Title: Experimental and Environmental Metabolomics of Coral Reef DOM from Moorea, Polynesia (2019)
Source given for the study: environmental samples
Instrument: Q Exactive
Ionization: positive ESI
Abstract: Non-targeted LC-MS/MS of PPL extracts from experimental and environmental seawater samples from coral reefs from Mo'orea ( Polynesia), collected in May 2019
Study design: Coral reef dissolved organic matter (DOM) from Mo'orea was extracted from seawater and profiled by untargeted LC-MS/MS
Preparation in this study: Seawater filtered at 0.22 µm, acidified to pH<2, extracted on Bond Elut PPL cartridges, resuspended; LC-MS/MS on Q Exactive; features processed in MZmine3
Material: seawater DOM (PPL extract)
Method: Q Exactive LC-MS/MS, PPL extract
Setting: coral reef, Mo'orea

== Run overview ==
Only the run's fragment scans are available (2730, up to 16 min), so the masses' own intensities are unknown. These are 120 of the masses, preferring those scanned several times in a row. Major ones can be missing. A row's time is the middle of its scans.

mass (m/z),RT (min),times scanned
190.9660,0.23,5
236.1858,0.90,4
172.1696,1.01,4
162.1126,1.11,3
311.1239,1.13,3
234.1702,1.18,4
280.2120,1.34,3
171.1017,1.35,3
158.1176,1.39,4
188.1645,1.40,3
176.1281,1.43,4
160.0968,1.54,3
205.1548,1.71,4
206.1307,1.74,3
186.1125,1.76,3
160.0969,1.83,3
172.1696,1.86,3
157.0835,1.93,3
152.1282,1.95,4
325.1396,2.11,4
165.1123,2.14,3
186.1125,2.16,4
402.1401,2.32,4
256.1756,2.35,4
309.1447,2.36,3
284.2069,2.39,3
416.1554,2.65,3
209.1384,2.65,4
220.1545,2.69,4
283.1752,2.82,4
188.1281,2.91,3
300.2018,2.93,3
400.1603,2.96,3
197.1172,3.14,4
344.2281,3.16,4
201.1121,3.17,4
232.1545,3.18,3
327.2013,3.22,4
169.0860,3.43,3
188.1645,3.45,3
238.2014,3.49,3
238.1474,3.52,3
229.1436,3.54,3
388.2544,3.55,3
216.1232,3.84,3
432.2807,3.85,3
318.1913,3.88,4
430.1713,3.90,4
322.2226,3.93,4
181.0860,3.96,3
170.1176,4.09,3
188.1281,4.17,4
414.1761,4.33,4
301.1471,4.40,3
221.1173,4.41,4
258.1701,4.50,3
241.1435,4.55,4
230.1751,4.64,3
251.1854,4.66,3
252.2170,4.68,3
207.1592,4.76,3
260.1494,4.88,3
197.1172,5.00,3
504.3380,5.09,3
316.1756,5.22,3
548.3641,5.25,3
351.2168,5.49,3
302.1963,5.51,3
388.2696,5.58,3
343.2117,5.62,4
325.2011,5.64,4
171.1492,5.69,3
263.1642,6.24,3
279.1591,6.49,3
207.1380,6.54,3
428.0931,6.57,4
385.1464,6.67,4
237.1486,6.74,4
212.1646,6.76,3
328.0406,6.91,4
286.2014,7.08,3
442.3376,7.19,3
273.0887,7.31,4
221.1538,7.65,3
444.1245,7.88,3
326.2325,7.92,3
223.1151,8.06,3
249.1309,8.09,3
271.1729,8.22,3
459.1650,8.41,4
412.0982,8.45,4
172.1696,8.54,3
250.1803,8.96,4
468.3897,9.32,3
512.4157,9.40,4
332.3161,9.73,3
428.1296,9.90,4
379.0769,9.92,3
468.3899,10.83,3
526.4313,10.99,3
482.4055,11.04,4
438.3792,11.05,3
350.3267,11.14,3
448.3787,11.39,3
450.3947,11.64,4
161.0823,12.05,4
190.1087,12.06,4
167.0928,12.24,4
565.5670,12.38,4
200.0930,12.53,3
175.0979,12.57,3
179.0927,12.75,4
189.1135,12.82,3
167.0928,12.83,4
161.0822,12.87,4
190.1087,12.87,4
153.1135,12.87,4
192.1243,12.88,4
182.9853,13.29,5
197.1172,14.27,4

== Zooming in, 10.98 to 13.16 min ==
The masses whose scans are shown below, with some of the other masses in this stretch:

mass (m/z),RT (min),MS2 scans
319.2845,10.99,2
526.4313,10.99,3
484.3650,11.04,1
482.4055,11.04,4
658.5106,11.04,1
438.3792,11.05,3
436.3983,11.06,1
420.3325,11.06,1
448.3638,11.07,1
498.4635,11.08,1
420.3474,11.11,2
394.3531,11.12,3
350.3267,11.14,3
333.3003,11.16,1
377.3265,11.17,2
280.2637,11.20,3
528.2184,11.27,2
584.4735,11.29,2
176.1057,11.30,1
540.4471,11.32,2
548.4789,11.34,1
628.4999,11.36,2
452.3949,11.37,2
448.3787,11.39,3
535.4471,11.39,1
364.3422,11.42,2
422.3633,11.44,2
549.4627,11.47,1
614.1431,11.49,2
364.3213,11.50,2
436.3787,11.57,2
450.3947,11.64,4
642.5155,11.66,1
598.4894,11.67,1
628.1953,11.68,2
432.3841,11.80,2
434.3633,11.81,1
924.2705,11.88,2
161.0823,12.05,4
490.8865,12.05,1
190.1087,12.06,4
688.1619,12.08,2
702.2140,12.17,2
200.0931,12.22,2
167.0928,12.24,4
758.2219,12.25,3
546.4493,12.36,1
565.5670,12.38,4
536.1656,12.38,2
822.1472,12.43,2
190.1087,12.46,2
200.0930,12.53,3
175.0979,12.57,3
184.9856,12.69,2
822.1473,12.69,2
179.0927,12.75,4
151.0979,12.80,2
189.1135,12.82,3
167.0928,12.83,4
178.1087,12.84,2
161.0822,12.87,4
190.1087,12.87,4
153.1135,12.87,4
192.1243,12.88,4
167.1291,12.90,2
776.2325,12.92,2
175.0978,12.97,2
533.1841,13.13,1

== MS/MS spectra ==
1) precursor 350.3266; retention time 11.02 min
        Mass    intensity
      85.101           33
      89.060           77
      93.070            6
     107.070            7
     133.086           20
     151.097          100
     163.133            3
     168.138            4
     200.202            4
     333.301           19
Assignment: Tentatively 2-[2-(2-tridecoxyethoxy)ethoxy]ethanol, CCCCCCCCCCCCCOCCOCCOCCO or a related isomer (C19H40O4, [M+NH4]+). (p = 0.56). Likely class: Organooxygen compounds.
Peak assignments:
  85.101 C6H13+
  93.070 C7H9+
  107.070 C4H11O3+
  151.097 C6H15O4+
  168.138 C10H18NO+
  333.301 C19H41O4+

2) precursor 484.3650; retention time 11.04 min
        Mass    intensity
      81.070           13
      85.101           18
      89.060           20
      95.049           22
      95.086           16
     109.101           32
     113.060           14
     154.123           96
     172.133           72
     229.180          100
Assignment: Best ion formula, uncertain: C27H50NO6+. A better scan would help confirm this. (p = 0.85).
Peak assignments:
  81.070 C6H9+
  85.101 C6H13+
  95.049 C6H7O+
  95.086 C7H11+
  109.101 C8H13+
  113.060 C6H9O2+
  154.123 C9H16NO+
  172.133 C9H18NO2+
  229.180 C13H25O3+

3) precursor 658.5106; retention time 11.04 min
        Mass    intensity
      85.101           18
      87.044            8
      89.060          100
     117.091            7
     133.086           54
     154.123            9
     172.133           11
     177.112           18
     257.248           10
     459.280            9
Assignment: Composition C33H72NO11+; not identified further. (p = 0.97). Likely class: Organooxygen compounds.
Peak assignments:
  85.101 C6H13+
  87.044 C4H7O2+
  89.060 C4H9O2+
  117.091 C6H13O2+
  133.086 C6H13O3+
  154.123 C9H16NO+
  172.133 C9H18NO2+
  177.112 C8H17O4+
  257.248 C16H33O2+
  459.280 C20H43O11+

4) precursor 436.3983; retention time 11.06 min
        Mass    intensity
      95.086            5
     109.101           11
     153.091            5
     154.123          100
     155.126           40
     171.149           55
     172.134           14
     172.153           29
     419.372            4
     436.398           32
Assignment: By mass alone: 172.134 C9H18NO2+, 171.149 C9H19N2O+, 154.123 C9H16NO+, 153.091 C9H13O2+, 109.101 C8H13+, 95.086 C7H11+. No confident formula. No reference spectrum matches.

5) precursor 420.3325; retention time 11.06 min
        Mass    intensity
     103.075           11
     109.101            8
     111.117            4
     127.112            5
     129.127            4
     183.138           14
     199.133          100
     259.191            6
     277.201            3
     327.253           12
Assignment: Tentatively Bis(2-butoxyethyl) decanedioate, CCCCOCCOC(=O)CCCCCCCCC(=O)OCCOCCCC or a related isomer (C22H42O6, [M+NH4]+). (p = 0.56).
Peak assignments:
  103.075 C5H11O2+
  109.101 C8H13+
  127.112 C8H15O+
  183.138 C11H19O2+
  199.133 C11H19O3+
  259.191 C14H27O4+
  327.253 C19H35O4+

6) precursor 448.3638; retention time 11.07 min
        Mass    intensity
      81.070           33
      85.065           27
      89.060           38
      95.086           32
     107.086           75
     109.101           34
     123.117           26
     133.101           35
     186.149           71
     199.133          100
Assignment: Composition C24H50NO6+; not identified further. A better scan would help confirm this. (p = 0.97).
Peak assignments:
  81.070 C6H9+
  85.065 C5H9O+
  95.086 C7H11+
  107.086 C8H11+
  109.101 C8H13+
  123.117 C9H15+
  133.101 C10H13+
  186.149 C10H20NO2+
  199.133 C11H19O3+

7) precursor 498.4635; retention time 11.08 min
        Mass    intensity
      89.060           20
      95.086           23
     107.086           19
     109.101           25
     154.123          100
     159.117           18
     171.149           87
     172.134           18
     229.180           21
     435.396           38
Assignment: By mass alone: 172.134 C9H18NO2+, 171.149 C9H19N2O+, 159.117 C12H15+, 154.123 C9H16NO+, 109.101 C8H13+, 107.086 C8H11+, 95.086 C7H11+, 89.060 C4H9O2+. Possible markers: 89.060 (polyethylene glycol unit). Tentative formulas, best first: C29H60N3O3+, score 0.46. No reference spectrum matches.

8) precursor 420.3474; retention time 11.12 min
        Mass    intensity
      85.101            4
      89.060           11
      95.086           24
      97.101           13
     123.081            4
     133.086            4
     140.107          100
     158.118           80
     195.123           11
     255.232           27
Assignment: Tentatively the lipid FA 18:2 amide of tranexamic acid (C26H45NO3, [M+H]+). (p = 0.64).
Peak assignments:
  85.101 C6H13+
  95.086 C7H11+
  97.101 C7H13+
  140.107 C8H14NO+
  158.118 C8H16NO2+
  255.232 C16H31O2+

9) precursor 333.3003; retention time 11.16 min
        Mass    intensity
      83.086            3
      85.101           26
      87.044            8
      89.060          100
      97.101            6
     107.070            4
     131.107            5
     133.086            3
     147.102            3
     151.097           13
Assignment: Elutes with scan 1, and the two masses fit one molecule, C19H40O4, as [M+NH4]+ there and [M+H]+ here. Tentatively 2-[2-(2-tridecoxyethoxy)ethoxy]ethanol, CCCCCCCCCCCCCOCCOCCOCCO or a related isomer (C19H40O4, [M+H]+). (p = 0.52). Likely class: Organooxygen compounds.
Peak assignments:
  85.101 C6H13+
  87.044 C4H7O2+
  97.101 C7H13+
  107.070 C4H11O3+
  131.107 C7H15O2+
  151.097 C6H15O4+

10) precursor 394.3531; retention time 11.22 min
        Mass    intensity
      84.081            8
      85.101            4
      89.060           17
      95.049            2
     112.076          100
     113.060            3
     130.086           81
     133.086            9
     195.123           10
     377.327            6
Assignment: Best ion formula, uncertain: C21H48NO5+. (p = 0.76).
Peak assignments:
  85.101 C6H13+
  195.123 C8H19O5+
  377.327 C21H45O5+

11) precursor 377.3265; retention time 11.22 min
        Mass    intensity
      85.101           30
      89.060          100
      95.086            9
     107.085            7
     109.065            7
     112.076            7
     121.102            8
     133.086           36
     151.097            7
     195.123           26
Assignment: Tentatively 2-[2-[2-(2-tridecoxyethoxy)ethoxy]ethoxy]ethanol, CCCCCCCCCCCCCOCCOCCOCCOCCO or a related isomer (C21H44O5, [M+H]+). (p = 0.59). Likely class: Organooxygen compounds.
Peak assignments:
  85.101 C6H13+
  95.086 C7H11+
  107.085 C8H11+
  109.065 C7H9O+
  151.097 C6H15O4+
  195.123 C8H19O5+

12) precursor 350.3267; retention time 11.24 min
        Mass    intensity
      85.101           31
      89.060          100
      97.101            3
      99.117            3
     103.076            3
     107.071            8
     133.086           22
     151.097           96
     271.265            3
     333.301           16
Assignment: Tentatively 2-[2-(2-tridecoxyethoxy)ethoxy]ethanol, CCCCCCCCCCCCCOCCOCCOCCO or a related isomer (C19H40O4, [M+NH4]+). (p = 0.55). Likely class: Organooxygen compounds.
Peak assignments:
  85.101 C6H13+
  107.071 C4H11O3+
  151.097 C6H15O4+
  333.301 C19H41O4+

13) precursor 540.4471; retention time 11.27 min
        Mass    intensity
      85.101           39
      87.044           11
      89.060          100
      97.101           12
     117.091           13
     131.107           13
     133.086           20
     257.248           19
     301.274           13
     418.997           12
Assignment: Tentatively CCCCCCCCCCCCCCOCCOCCOCCOCCOCCOCCOCCO or a related isomer (C28H58O8, [M+NH4]+). (p = 0.52). Likely class: Organooxygen compounds.
Structure candidates for C28H58O8 [M+NH4]+, most likely first:
  CCCCCCCCCCCCCCOCCOCCOCCOCCOCCOCCOCCO, p=0.16
  CCCCCCCCCCCCOCC(C)OCC(C)OCCOCCOCCOCCOCCO, p=0.06
  other, p=0.78
Peak assignments:
  85.101 C6H13+
  87.044 C4H7O2+
  97.101 C7H13+
  117.091 C6H13O2+
  131.107 C7H15O2+
  257.248 C16H33O2+

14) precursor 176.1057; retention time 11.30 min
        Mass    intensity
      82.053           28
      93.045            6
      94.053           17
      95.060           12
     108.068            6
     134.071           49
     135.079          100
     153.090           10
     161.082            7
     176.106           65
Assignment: By mass alone: 161.082 C8H9N4+, 134.071 C7H8N3+. No confident formula. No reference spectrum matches.

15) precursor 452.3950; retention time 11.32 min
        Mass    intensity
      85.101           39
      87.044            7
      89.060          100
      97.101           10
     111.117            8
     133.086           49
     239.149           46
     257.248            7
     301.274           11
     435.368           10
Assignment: Tentatively CCCCCCCCCCCCCCOCCOCCOCCOCCOCCO or a related isomer (C24H50O6, [M+NH4]+). (p = 0.67). Likely class: Organooxygen compounds.
Peak assignments:
  85.101 C6H13+
  87.044 C4H7O2+
  97.101 C7H13+
  111.117 C8H15+
  239.149 C10H23O6+
  435.368 C24H51O6+

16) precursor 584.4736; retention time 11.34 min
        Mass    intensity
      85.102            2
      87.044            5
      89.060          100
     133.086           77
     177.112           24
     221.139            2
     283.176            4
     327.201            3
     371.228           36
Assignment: Tentatively CCCCCCCCCCCCCCOCCOCCOCCOCCOCCOCCOCCOCCO or a related isomer (C30H62O9, [M+NH4]+). (p = 0.60). Likely class: Organooxygen compounds.
Peak assignments:
  87.044 C4H7O2+
  89.060 C4H9O2+
  133.086 C6H13O3+
  177.112 C8H17O4+
  283.176 C12H27O7+
  371.228 C16H35O9+

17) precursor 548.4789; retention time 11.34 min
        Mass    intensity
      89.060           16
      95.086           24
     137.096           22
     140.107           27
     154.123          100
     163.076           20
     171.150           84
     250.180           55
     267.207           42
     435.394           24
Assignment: Tentative formulas, best first: C33H62N3O3+, score 0.58. The first would be C33H61N3O3 as [M+H]+. Under C33H62N3O3+: peaks explained: 435.394 C27H51N2O2+, 267.207 C15H27N2O2+, 250.180 C15H24NO2+, 171.150 C9H19N2O+, 163.076 C10H11O2+, 154.123 C9H16NO+, 140.107 C8H14NO+, 137.096 C9H13O+, 95.086 C7H11+. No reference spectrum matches.

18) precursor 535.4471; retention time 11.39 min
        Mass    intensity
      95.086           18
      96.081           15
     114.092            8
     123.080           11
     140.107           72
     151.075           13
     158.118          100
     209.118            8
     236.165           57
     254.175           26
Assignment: Composition C32H59N2O4+; not identified further. (p = 0.96).
Peak assignments:
  95.086 C7H11+
  96.081 C6H10N+
  114.092 C6H12NO+
  140.107 C8H14NO+
  151.075 C9H11O2+
  158.118 C8H16NO2+
  209.118 C12H17O3+
  236.165 C14H22NO2+
  254.175 C14H24NO3+

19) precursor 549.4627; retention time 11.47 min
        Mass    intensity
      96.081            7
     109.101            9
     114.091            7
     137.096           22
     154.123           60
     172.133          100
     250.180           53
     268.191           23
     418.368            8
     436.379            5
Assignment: Best ion formula, uncertain: C33H61N2O4+. Another ion of the same compound would help confirm this. (p = 0.75).
Peak assignments:
  96.081 C6H10N+
  109.101 C8H13+
  114.091 C6H12NO+
  137.096 C9H13O+
  154.123 C9H16NO+
  172.133 C9H18NO2+
  250.180 C15H24NO2+
  268.191 C15H26NO3+
  418.368 C27H48NO2+
  436.379 C27H50NO3+

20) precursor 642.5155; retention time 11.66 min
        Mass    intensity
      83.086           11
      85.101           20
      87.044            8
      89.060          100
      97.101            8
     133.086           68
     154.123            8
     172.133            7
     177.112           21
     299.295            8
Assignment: Likely formula C33H68O10 ([M+NH4]+, ion C33H72NO10+). (p = 0.94). Likely class: Organooxygen compounds.
Structure candidates for C33H68O10 [M+NH4]+, most likely first:
  CCCCCCCCCCCCCCCOCCOCCOCCOCCOCCOCCOCCOCCOCCO, p=0.51
  other, p=0.49
Peak assignments:
  83.086 C6H11+
  85.101 C6H13+
  87.044 C4H7O2+
  89.060 C4H9O2+
  97.101 C7H13+
  133.086 C6H13O3+
  154.123 C9H16NO+
  172.133 C9H18NO2+
  177.112 C8H17O4+
  299.295 C19H39O2+

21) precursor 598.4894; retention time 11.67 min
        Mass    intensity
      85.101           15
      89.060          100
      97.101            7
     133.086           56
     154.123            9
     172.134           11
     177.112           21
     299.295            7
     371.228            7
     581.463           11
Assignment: Composition C31H68NO9+; not identified further. (p = 1.00). Likely class: Organooxygen compounds.
Peak assignments:
  85.101 C6H13+
  97.101 C7H13+
  154.123 C9H16NO+
  172.134 C9H18NO2+
  299.295 C19H39O2+
  371.228 C16H35O9+
  581.463 C31H65O9+

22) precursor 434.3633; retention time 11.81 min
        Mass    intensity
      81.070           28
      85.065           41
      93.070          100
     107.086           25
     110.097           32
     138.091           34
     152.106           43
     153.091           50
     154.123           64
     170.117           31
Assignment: Likely formula C27H47NO3 ([M+H]+, ion C27H48NO3+). (p = 0.70).
Peak assignments:
  81.070 C6H9+
  85.065 C5H9O+
  93.070 C7H9+
  107.086 C8H11+
  110.097 C7H12N+
  138.091 C8H12NO+
  152.106 C9H14NO+
  153.091 C9H13O2+
  154.123 C9H16NO+
  170.117 C9H16NO2+

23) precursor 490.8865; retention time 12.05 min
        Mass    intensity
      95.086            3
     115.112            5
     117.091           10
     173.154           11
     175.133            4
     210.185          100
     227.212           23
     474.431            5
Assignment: By mass alone: 173.154 C10H21O2+, 117.091 C6H13O2+. No confident formula. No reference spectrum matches.

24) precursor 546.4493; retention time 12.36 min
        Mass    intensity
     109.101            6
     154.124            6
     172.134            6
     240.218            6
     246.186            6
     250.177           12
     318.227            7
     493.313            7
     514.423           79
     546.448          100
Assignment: Precursor loses CH4O to 514.423. By mass alone: 172.134 C9H18NO2+, 109.101 C8H13+. No confident formula. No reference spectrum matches.

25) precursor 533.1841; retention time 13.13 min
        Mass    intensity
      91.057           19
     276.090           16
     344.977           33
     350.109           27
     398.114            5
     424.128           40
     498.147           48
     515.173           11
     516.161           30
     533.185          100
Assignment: Precursor loses H2O to 515.173, H2O + NH3 to 498.147. No confident formula. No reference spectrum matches.

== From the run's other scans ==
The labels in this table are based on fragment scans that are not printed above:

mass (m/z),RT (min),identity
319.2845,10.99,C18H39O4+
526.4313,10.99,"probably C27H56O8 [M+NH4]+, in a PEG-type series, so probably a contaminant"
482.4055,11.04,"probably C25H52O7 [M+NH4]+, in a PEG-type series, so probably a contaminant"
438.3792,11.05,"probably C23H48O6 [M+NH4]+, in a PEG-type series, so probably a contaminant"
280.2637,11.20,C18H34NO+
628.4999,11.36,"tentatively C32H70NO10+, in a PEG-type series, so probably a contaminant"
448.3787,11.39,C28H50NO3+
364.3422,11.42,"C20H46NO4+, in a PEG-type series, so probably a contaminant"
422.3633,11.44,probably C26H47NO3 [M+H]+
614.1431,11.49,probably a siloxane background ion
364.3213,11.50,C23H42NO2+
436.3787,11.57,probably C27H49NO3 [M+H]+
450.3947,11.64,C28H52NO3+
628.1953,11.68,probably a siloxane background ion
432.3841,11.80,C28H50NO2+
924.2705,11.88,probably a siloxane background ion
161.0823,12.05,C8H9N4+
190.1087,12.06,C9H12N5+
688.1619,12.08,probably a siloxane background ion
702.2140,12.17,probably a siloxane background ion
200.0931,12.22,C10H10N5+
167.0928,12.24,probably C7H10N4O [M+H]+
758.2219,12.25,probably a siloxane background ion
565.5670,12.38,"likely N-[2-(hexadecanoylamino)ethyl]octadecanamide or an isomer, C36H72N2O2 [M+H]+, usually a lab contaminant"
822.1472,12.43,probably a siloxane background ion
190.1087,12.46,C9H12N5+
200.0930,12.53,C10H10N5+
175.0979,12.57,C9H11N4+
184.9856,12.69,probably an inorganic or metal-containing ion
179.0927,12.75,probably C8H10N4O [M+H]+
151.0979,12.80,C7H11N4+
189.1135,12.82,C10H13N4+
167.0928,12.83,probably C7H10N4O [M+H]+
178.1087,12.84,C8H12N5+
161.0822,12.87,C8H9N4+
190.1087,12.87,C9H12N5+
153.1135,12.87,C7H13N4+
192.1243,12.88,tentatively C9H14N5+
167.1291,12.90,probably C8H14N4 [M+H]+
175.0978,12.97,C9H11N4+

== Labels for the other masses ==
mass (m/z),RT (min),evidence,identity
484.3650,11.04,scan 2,tentatively C27H50NO6+
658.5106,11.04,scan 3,C33H72NO11+
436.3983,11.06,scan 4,not assigned
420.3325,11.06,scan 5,"tentatively Bis(2-butoxyethyl) decanedioate or an isomer, C22H42O6 [M+NH4]+, usually a lab contaminant"
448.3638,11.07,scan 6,probably C24H50NO6+
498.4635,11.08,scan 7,not assigned
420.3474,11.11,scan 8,"tentatively FA 18:2 amide of tranexamic acid, C26H45NO3 [M+H]+"
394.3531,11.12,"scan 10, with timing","probably [M+NH4]+ of the molecule that gives 377.3265 (C21H44O5), usually a lab contaminant"
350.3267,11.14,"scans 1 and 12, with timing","probably [M+NH4]+ of the molecule that gives 333.3003 (tentatively 2-[2-(2-tridecoxyethoxy)ethoxy]ethanol or an isomer), usually a lab contaminant"
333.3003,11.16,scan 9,"tentatively 2-[2-(2-tridecoxyethoxy)ethoxy]ethanol or an isomer, C19H40O4 [M+H]+, usually a lab contaminant"
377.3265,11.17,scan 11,"tentatively 2-[2-[2-(2-tridecoxyethoxy)ethoxy]ethoxy]ethanol or an isomer, C21H44O5 [M+H]+, usually a lab contaminant"
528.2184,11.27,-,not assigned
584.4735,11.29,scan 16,"tentatively CCCCCCCCCCCCCCOCCOCCOCCOCCOCCOCCOCCOCCO or an isomer, C30H62O9 [M+NH4]+, usually a lab contaminant"
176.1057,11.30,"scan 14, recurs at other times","not assigned (perhaps background, or a peak's tail)"
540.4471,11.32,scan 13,"tentatively CCCCCCCCCCCCCCOCCOCCOCCOCCOCCOCCOCCO or an isomer, C28H58O8 [M+NH4]+, usually a lab contaminant"
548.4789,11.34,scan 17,not assigned
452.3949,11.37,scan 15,"tentatively CCCCCCCCCCCCCCOCCOCCOCCOCCOCCO or an isomer, C24H50O6 [M+NH4]+, usually a lab contaminant"
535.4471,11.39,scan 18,C32H59N2O4+
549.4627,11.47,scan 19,tentatively C33H61N2O4+
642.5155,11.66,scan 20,"probably C33H68O10 [M+NH4]+, in a PEG-type series, so probably a contaminant"
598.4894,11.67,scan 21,"C31H68NO9+, in a PEG-type series, so probably a contaminant"
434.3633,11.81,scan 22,probably C27H47NO3 [M+H]+
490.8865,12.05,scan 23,not assigned
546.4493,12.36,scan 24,not assigned
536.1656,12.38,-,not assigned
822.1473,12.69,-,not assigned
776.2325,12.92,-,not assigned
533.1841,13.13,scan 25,not assigned

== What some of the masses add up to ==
- At 11.16 min, 2 masses probably come from one molecule, tentatively 2-[2-(2-tridecoxyethoxy)ethoxy]ethanol or an isomer (C19H40O4), usually a lab contaminant: 333.3003 [M+H]+ and 350.3267 [M+NH4]+.
- At 11.17 min, 2 masses probably come from one molecule, tentatively 2-[2-[2-(2-tridecoxyethoxy)ethoxy]ethoxy]ethanol or an isomer (C21H44O5), usually a lab contaminant: 377.3265 [M+H]+ and 394.3531 [M+NH4]+.